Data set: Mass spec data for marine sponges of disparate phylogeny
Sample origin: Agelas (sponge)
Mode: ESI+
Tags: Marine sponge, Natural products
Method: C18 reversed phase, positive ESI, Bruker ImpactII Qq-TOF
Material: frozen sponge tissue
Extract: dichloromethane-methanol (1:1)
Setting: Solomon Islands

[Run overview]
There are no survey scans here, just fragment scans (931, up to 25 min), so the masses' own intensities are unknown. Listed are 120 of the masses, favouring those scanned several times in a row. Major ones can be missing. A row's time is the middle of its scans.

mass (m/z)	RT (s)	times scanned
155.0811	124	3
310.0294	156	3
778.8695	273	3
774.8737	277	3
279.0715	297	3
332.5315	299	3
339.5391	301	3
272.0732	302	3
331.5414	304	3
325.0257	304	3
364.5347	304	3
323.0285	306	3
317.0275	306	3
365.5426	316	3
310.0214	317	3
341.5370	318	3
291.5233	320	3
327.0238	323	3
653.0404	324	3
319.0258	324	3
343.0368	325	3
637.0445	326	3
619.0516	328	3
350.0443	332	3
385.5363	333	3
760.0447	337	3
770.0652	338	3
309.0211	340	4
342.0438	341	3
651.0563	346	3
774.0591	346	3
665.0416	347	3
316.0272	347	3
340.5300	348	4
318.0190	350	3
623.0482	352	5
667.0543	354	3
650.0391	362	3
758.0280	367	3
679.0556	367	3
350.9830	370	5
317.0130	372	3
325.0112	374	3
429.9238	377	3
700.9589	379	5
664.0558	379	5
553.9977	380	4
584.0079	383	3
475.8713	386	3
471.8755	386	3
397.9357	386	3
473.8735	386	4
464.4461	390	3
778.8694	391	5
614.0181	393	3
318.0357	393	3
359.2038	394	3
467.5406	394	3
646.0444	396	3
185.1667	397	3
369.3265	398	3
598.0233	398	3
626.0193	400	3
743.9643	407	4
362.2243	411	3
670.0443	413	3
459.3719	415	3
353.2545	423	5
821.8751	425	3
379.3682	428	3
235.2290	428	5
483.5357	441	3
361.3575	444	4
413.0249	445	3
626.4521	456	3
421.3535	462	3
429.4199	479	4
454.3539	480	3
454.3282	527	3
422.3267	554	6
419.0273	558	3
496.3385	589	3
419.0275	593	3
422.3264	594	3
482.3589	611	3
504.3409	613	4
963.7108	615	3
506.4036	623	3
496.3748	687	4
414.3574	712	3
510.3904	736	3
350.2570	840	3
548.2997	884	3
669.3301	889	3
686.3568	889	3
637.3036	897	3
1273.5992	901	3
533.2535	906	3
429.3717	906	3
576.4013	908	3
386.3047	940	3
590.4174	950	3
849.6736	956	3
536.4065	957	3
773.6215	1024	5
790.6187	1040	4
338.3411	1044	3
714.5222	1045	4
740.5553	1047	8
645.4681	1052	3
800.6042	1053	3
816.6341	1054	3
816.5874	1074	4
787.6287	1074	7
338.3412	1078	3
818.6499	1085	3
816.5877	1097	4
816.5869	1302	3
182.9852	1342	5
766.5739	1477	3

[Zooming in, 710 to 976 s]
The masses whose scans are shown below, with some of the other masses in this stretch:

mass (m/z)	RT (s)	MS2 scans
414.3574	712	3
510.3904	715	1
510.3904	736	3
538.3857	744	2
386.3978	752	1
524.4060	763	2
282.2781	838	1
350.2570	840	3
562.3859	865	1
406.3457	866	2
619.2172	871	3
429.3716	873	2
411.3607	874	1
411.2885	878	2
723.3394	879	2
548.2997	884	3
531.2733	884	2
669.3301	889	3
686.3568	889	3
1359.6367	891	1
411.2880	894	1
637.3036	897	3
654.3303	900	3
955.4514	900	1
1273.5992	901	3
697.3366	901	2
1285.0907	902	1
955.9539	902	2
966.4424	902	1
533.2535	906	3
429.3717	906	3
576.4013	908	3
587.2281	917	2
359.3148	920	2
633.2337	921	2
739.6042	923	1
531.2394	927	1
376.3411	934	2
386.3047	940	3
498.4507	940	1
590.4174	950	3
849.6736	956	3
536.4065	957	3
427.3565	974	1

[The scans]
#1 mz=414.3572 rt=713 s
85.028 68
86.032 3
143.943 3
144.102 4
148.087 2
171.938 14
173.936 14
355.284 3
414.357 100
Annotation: acylcarnitine; CAR 17:0; C24H47NO4; [M+H]+. The spectrum gives chain length, not branching or attachment site.
Peak assignments:
  m/z 414.357 C24H48NO4+ (precursor)
  m/z 144.102 C7H14NO2+
  m/z 85.028 C4H5O2+

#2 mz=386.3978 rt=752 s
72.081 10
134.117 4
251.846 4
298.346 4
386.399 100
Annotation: Ion formula C24H52NO2+; adduct and structure open. (p = 1.00).
Peak assignments:
  m/z 386.399 C24H52NO2+ (precursor)
  m/z 298.346 C20H44N+ (C4H8O2 lost)
  m/z 134.117 C6H16NO2+
  m/z 72.081 C4H10N+

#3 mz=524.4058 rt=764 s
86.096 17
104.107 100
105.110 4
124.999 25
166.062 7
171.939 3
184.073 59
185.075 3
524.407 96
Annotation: Ion formula C27H59NO6P+; adduct and structure open. (p = 1.00). Class: Glycerophospholipids.
Peak assignments:
  m/z 524.407 C27H59NO6P+ (precursor)
  m/z 184.073 C5H15NO4P+
  m/z 166.062 C5H13NO3P+
  m/z 124.999 C2H6O4P+
  m/z 104.107 C5H14NO+
  m/z 86.096 C5H12N+

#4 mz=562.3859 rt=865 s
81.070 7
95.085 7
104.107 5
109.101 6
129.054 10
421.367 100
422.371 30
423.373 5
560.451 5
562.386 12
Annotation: [M+H]+ of LPE 24:2, C29H56NO7P (rule-based lipid annotation). The chain is known only by its carbons and double bonds.
Peak assignments:
  m/z 562.386 C29H57NO7P+ (precursor)
  m/z 421.367 C27H49O3+ (C2H8NO4P lost)
  m/z 129.054 C6H9O3+
  m/z 109.101 C8H13+
  m/z 95.085 C7H11+
  m/z 81.070 C6H9+

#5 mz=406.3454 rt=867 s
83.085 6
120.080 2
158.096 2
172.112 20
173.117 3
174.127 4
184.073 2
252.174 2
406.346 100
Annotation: Ion formula probably C29H44N+. (p = 0.59).
Peak assignments:
  m/z 406.346 C29H44N+ (precursor)
  m/z 252.174 C18H22N+ (C11H22 lost)
  m/z 174.127 C12H16N+
  m/z 172.112 C12H14N+
  m/z 158.096 C11H12N+
  m/z 120.080 C8H10N+
  m/z 83.085 C6H11+

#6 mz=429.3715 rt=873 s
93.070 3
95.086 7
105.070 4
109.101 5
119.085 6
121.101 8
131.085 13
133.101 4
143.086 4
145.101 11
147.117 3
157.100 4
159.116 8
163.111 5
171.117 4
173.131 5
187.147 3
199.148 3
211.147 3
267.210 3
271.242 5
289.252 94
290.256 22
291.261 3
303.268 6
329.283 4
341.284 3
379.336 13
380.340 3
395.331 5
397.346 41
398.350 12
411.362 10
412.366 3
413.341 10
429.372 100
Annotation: Ion formula C29H49O2+; adduct and structure open. (p = 1.00).
Peak assignments:
  m/z 429.372 C29H49O2+ (precursor)
  m/z 413.341 C28H45O2+ (CH4 lost)
  m/z 411.362 C29H47O+ (H2O lost)
  m/z 397.346 C28H45O+ (CH4O lost)
  m/z 395.331 C28H43O+
  m/z 379.336 C28H43+
  m/z 329.283 C23H37O+ (C6H12O lost)
  m/z 303.268 C21H35O+ (C8H14O lost)
  m/z 289.252 C20H33O+ (C9H16O lost)
  m/z 271.242 C20H31+ (C9H18O2 lost)
  m/z 173.131 C13H17+
  m/z 171.117 C13H15+
  m/z 163.111 C11H15O+
  m/z 159.116 C12H15+
  m/z 145.101 C11H13+
  m/z 133.101 C10H13+
  m/z 131.085 C10H11+
  m/z 121.101 C9H13+
  m/z 119.085 C9H11+
  m/z 109.101 C8H13+
  m/z 105.070 C8H9+
  m/z 95.086 C7H11+

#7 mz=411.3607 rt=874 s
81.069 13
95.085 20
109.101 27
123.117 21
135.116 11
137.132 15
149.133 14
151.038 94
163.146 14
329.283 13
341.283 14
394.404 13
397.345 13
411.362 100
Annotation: Ion formula C29H47O+; adduct and structure open. (p = 0.94). Class: Steroids and steroid derivatives. A better scan would help confirm this.
Peak assignments:
  m/z 411.362 C29H47O+ (precursor)
  m/z 397.345 C28H45O+ (CH2 lost)
  m/z 341.283 C24H37O+ (C5H10 lost)
  m/z 329.283 C23H37O+ (C6H10 lost)
  m/z 149.133 C11H17+
  m/z 137.132 C10H17+
  m/z 135.116 C10H15+
  m/z 123.117 C9H15+
  m/z 109.101 C8H13+
  m/z 95.085 C7H11+
  m/z 81.069 C6H9+

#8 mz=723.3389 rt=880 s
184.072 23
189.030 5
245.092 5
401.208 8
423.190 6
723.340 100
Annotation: Formula candidates: C44H48N2NaO6+, score 0.09.

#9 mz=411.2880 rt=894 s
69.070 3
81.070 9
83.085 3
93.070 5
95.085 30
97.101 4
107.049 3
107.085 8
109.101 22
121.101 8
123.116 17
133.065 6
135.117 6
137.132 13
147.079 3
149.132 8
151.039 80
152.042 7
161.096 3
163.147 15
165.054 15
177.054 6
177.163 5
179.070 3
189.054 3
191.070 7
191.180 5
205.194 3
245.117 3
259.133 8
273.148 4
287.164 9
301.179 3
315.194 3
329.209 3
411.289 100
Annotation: C27H39O3+; most likely C27H38O3 as [M+H]+. No structure assigned. (p = 0.84). Class: Prenol lipids.
Peak assignments:
  m/z 411.289 C27H39O3+ (precursor)
  m/z 287.164 C18H23O3+ (C9H16 lost)
  m/z 273.148 C17H21O3+ (C10H18 lost)
  m/z 259.133 C16H19O3+ (C11H20 lost)
  m/z 191.180 C14H23+
  m/z 191.070 C11H11O3+
  m/z 189.054 C11H9O3+
  m/z 177.163 C13H21+
  m/z 177.054 C10H9O3+
  m/z 165.054 C9H9O3+
  m/z 163.147 C12H19+
  m/z 151.039 C8H7O3+
  m/z 149.132 C11H17+
  m/z 137.132 C10H17+
  m/z 135.117 C10H15+
  m/z 133.065 C9H9O+
  m/z 123.116 C9H15+
  m/z 121.101 C9H13+
  m/z 109.101 C8H13+
  m/z 107.085 C8H11+
  m/z 97.101 C7H13+
  m/z 95.085 C7H11+
  m/z 93.070 C7H9+
  m/z 81.070 C6H9+

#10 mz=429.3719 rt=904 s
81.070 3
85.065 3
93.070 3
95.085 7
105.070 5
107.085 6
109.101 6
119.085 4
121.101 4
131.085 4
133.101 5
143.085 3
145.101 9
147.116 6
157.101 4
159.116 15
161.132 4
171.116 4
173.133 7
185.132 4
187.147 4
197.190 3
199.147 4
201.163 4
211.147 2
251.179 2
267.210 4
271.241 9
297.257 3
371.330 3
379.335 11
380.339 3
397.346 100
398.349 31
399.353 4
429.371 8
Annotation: Ion formula C29H49O2+; adduct and structure open. (p = 0.99).
Peak assignments:
  m/z 429.371 C29H49O2+ (precursor)
  m/z 397.346 C28H45O+ (CH4O lost)
  m/z 379.335 C28H43+
  m/z 271.241 C20H31+ (C9H18O2 lost)
  m/z 201.163 C15H21+
  m/z 187.147 C14H19+
  m/z 173.133 C13H17+
  m/z 159.116 C12H15+
  m/z 157.101 C12H13+
  m/z 147.116 C11H15+
  m/z 145.101 C11H13+
  m/z 133.101 C10H13+
  m/z 131.085 C10H11+
  m/z 121.101 C9H13+
  m/z 109.101 C8H13+
  m/z 107.085 C8H11+
  m/z 105.070 C8H9+
  m/z 95.085 C7H11+

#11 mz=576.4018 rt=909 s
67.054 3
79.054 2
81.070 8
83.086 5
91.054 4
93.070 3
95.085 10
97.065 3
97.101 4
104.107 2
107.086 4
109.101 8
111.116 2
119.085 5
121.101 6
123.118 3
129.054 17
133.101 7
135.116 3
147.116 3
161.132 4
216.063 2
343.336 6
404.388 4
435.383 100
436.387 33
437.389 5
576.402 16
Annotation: Ion formula C30H59NO7P+; adduct and structure open. (p = 0.97). Class: Glycerophospholipids.
Peak assignments:
  m/z 576.402 C30H59NO7P+ (precursor)
  m/z 435.383 C28H51O3+ (C2H8NO4P lost)
  m/z 404.388 C27H50NO+ (C3H9O6P lost)
  m/z 343.336 C25H43+
  m/z 133.101 C10H13+
  m/z 129.054 C6H9O3+
  m/z 121.101 C9H13+
  m/z 119.085 C9H11+
  m/z 109.101 C8H13+
  m/z 97.101 C7H13+
  m/z 95.085 C7H11+
  m/z 91.054 C7H7+
  m/z 83.086 C6H11+
  m/z 81.070 C6H9+

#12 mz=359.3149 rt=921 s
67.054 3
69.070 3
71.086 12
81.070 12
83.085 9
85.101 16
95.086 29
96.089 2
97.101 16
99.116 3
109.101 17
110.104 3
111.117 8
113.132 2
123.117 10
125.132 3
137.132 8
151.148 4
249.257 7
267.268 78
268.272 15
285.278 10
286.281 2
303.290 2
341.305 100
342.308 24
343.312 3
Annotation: C21H42O4, [M+H]+: MG 18:0 or an isomer (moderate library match). Belongs to monoacylglycerol.
Peak assignments:
  m/z 341.305 C21H41O3+ (H2O lost)
  m/z 285.278 C18H37O2+ (C3H6O2 lost)
  m/z 267.268 C18H35O+ (C3H8O3 lost)
  m/z 249.257 C18H33+
  m/z 151.148 C11H19+
  m/z 137.132 C10H17+
  m/z 125.132 C9H17+
  m/z 123.117 C9H15+
  m/z 111.117 C8H15+
  m/z 109.101 C8H13+
  m/z 99.116 C7H15+
  m/z 97.101 C7H13+
  m/z 95.086 C7H11+
  m/z 85.101 C6H13+
  m/z 83.085 C6H11+
  m/z 81.070 C6H9+
  m/z 71.086 C5H11+
  m/z 69.070 C5H9+
  m/z 67.054 C5H7+

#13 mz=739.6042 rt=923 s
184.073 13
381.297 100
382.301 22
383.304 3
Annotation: Comes out with scan 12, and the two masses fit one molecule, C21H42O4, as [M+H]+ there and [2M+Na]+ here. That would make the ion C42H84NaO8+.
Peak assignments:
  m/z 381.297 C21H42NaO4+

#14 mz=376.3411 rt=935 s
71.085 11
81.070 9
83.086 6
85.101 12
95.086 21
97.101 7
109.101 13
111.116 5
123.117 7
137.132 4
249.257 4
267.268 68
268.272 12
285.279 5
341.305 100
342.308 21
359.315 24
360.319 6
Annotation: Tentative: MG 18:0 (C21H42O4, [M+NH4]+). The spectrum gives chain length, not branching or attachment site. (monoacylglycerol).
Peak assignments:
  m/z 359.315 C21H43O4+ (NH3 lost)
  m/z 341.305 C21H41O3+ (H2O + NH3 lost)
  m/z 285.279 C18H37O2+ (C3H9NO2 lost)
  m/z 267.268 C18H35O+
  m/z 249.257 C18H33+
  m/z 137.132 C10H17+
  m/z 123.117 C9H15+
  m/z 111.116 C8H15+
  m/z 109.101 C8H13+
  m/z 97.101 C7H13+
  m/z 95.086 C7H11+
  m/z 85.101 C6H13+
  m/z 83.086 C6H11+
  m/z 81.070 C6H9+
  m/z 71.085 C5H11+

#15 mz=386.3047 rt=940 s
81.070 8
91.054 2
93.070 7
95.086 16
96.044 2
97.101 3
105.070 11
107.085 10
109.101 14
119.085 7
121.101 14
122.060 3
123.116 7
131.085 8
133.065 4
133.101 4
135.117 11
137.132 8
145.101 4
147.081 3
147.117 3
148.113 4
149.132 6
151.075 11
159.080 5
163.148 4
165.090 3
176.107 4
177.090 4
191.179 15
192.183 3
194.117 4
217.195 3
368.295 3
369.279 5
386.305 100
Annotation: C25H40NO2+; most likely C25H39NO2 as [M+H]+. No structure assigned. (p = 0.75).
Peak assignments:
  m/z 386.305 C25H40NO2+ (precursor)
  m/z 369.279 C25H37O2+ (NH3 lost)
  m/z 368.295 C25H38NO+ (H2O lost)
  m/z 217.195 C16H25+ (C9H15NO2 lost)
  m/z 194.117 C11H16NO2+ (C14H24 lost)
  m/z 191.179 C14H23+ (C11H17NO2 lost)
  m/z 177.090 C11H13O2+
  m/z 176.107 C11H14NO+
  m/z 165.090 C10H13O2+
  m/z 163.148 C12H19+
  m/z 159.080 C11H11O+
  m/z 151.075 C9H11O2+
  m/z 149.132 C11H17+
  m/z 148.113 C10H14N+
  m/z 147.117 C11H15+
  m/z 147.081 C10H11O+
  m/z 145.101 C11H13+
  m/z 137.132 C10H17+
  m/z 135.117 C10H15+
  m/z 133.101 C10H13+
  m/z 133.065 C9H9O+
  m/z 131.085 C10H11+
  m/z 123.116 C9H15+
  m/z 122.060 C7H8NO+
  m/z 121.101 C9H13+
  m/z 119.085 C9H11+
  m/z 109.101 C8H13+
  m/z 107.085 C8H11+
  m/z 105.070 C8H9+
  m/z 97.101 C7H13+
  m/z 96.044 C5H6NO+
  m/z 95.086 C7H11+
  m/z 93.070 C7H9+
  m/z 91.054 C7H7+
  m/z 81.070 C6H9+

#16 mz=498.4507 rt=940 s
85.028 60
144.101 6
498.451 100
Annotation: Ion formula C30H60NO4+; adduct and structure open. (p = 0.99). Class: Fatty Acyls.
Peak assignments:
  m/z 498.451 C30H60NO4+ (precursor)
  m/z 144.101 C7H14NO2+
  m/z 85.028 C4H5O2+

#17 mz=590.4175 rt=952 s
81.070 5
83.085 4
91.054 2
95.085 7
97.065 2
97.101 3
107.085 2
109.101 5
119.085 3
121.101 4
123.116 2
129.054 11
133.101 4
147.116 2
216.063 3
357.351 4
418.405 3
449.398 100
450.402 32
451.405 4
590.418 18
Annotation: Ion formula C31H61NO7P+; adduct and structure open. (p = 0.95). Class: Glycerophospholipids.
Peak assignments:
  m/z 590.418 C31H61NO7P+ (precursor)
  m/z 449.398 C29H53O3+ (C2H8NO4P lost)
  m/z 357.351 C26H45+
  m/z 129.054 C6H9O3+
  m/z 109.101 C8H13+
  m/z 95.085 C7H11+
  m/z 81.070 C6H9+

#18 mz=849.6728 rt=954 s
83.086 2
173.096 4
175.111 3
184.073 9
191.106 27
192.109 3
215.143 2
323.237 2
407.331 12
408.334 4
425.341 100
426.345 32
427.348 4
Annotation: Ion formula probably C58H89O4+. (p = 0.75). Class: Steroids and steroid derivatives.
Peak assignments:
  m/z 425.341 C29H45O2+
  m/z 407.331 C29H43O+
  m/z 191.106 C12H15O2+

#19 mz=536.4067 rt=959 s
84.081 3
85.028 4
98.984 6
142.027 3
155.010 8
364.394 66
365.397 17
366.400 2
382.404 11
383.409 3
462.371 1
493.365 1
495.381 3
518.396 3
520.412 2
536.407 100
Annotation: A weak lead: LPE O-23:1, C28H58NO6P, [M+H]+. (p = 0.74).
Peak assignments:
  m/z 536.407 C28H59NO6P+ (precursor)
  m/z 495.381 C26H56O6P+ (C2H3N lost)
  m/z 382.404 C25H52NO+ (C3H7O5P lost)
  m/z 364.394 C25H50N+ (C3H9O6P lost)
  m/z 155.010 C3H8O5P+
  m/z 142.027 C2H9NO4P+
  m/z 98.984 H4O4P+
  m/z 85.028 C4H5O2+
  m/z 84.081 C5H10N+

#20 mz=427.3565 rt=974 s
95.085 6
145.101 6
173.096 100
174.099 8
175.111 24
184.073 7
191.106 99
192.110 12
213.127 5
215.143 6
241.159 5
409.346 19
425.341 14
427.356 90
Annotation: C29H47O2+; most likely C29H46O2 as [M+H]+. No structure assigned. (p = 0.97). Class: Steroids and steroid derivatives.
Candidates for C29H46O2 [M+H]+, with the chance of each:
  CCC(CCC(C)C1CCC2C3=C(CCC21C)C1(C)CCC(O)CC1=CC3=O)C(C)C (31%)
  none of these (69%)
Peak assignments:
  m/z 427.356 C29H47O2+ (precursor)
  m/z 409.346 C29H45O+ (H2O lost)
  m/z 241.159 C17H21O+ (C12H26O lost)
  m/z 215.143 C15H19O+
  m/z 213.127 C15H17O+
  m/z 191.106 C12H15O2+
  m/z 175.111 C12H15O+
  m/z 173.096 C12H13O+
  m/z 145.101 C11H13+
  m/z 95.085 C7H11+

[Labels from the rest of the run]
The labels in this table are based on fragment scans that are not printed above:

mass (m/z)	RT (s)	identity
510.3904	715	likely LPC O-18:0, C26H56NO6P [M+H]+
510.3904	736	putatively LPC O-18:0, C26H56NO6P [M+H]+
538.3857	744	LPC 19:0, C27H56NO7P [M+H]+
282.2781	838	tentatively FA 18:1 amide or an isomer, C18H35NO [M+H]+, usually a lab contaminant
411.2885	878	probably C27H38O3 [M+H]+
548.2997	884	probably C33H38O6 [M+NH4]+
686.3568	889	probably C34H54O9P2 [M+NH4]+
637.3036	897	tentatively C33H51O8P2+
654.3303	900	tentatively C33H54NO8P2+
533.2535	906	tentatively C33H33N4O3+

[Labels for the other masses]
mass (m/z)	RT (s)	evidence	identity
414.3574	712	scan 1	CAR 17:0, C24H47NO4 [M+H]+
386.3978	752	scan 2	C24H52NO2+
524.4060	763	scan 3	C27H59NO6P+
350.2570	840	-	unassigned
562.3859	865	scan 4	LPE 24:2, C29H56NO7P [M+H]+
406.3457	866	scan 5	tentatively C29H44N+
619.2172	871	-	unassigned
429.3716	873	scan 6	C29H49O2+
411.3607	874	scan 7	probably C29H47O+
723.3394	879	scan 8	unassigned
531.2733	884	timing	probably [M+H]+ of the molecule that gives 548.2997 (C33H38O6)
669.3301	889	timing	probably [M+H]+ of the molecule that gives 686.3568 (C34H54O9P2)
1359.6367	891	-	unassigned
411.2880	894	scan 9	probably C27H38O3 [M+H]+
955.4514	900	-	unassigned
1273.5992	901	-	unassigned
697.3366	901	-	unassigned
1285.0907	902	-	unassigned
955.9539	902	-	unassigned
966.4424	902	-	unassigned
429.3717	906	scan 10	C29H49O2+
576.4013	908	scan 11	C30H59NO7P+
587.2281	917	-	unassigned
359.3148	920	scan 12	tentatively MG 18:0 or an isomer, C21H42O4 [M+H]+
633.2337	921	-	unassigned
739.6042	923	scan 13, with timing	probably [2M+Na]+ of the molecule that gives 359.3148 (tentatively MG 18:0 or an isomer)
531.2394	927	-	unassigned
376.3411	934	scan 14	tentatively MG 18:0 or an isomer, C21H42O4 [M+NH4]+
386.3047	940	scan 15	probably C25H39NO2 [M+H]+
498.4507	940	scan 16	C30H60NO4+
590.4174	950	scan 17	C31H61NO7P+
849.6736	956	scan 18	tentatively C58H89O4+
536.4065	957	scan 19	tentatively LPE O-23:1, C28H58NO6P [M+H]+
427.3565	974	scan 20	probably C29H46O2 [M+H]+

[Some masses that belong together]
- At 884 s, 2 masses probably come from one molecule, C33H38O6: 548.2997 [M+NH4]+ and 531.2733 [M+H]+.
- At 889 s, 2 masses probably come from one molecule, C34H54O9P2: 686.3568 [M+NH4]+ and 669.3301 [M+H]+.
- At 920 s, 2 masses probably come from one molecule, tentatively MG 18:0 or an isomer (C21H42O4): 359.3148 [M+H]+ and 739.6042 [2M+Na]+.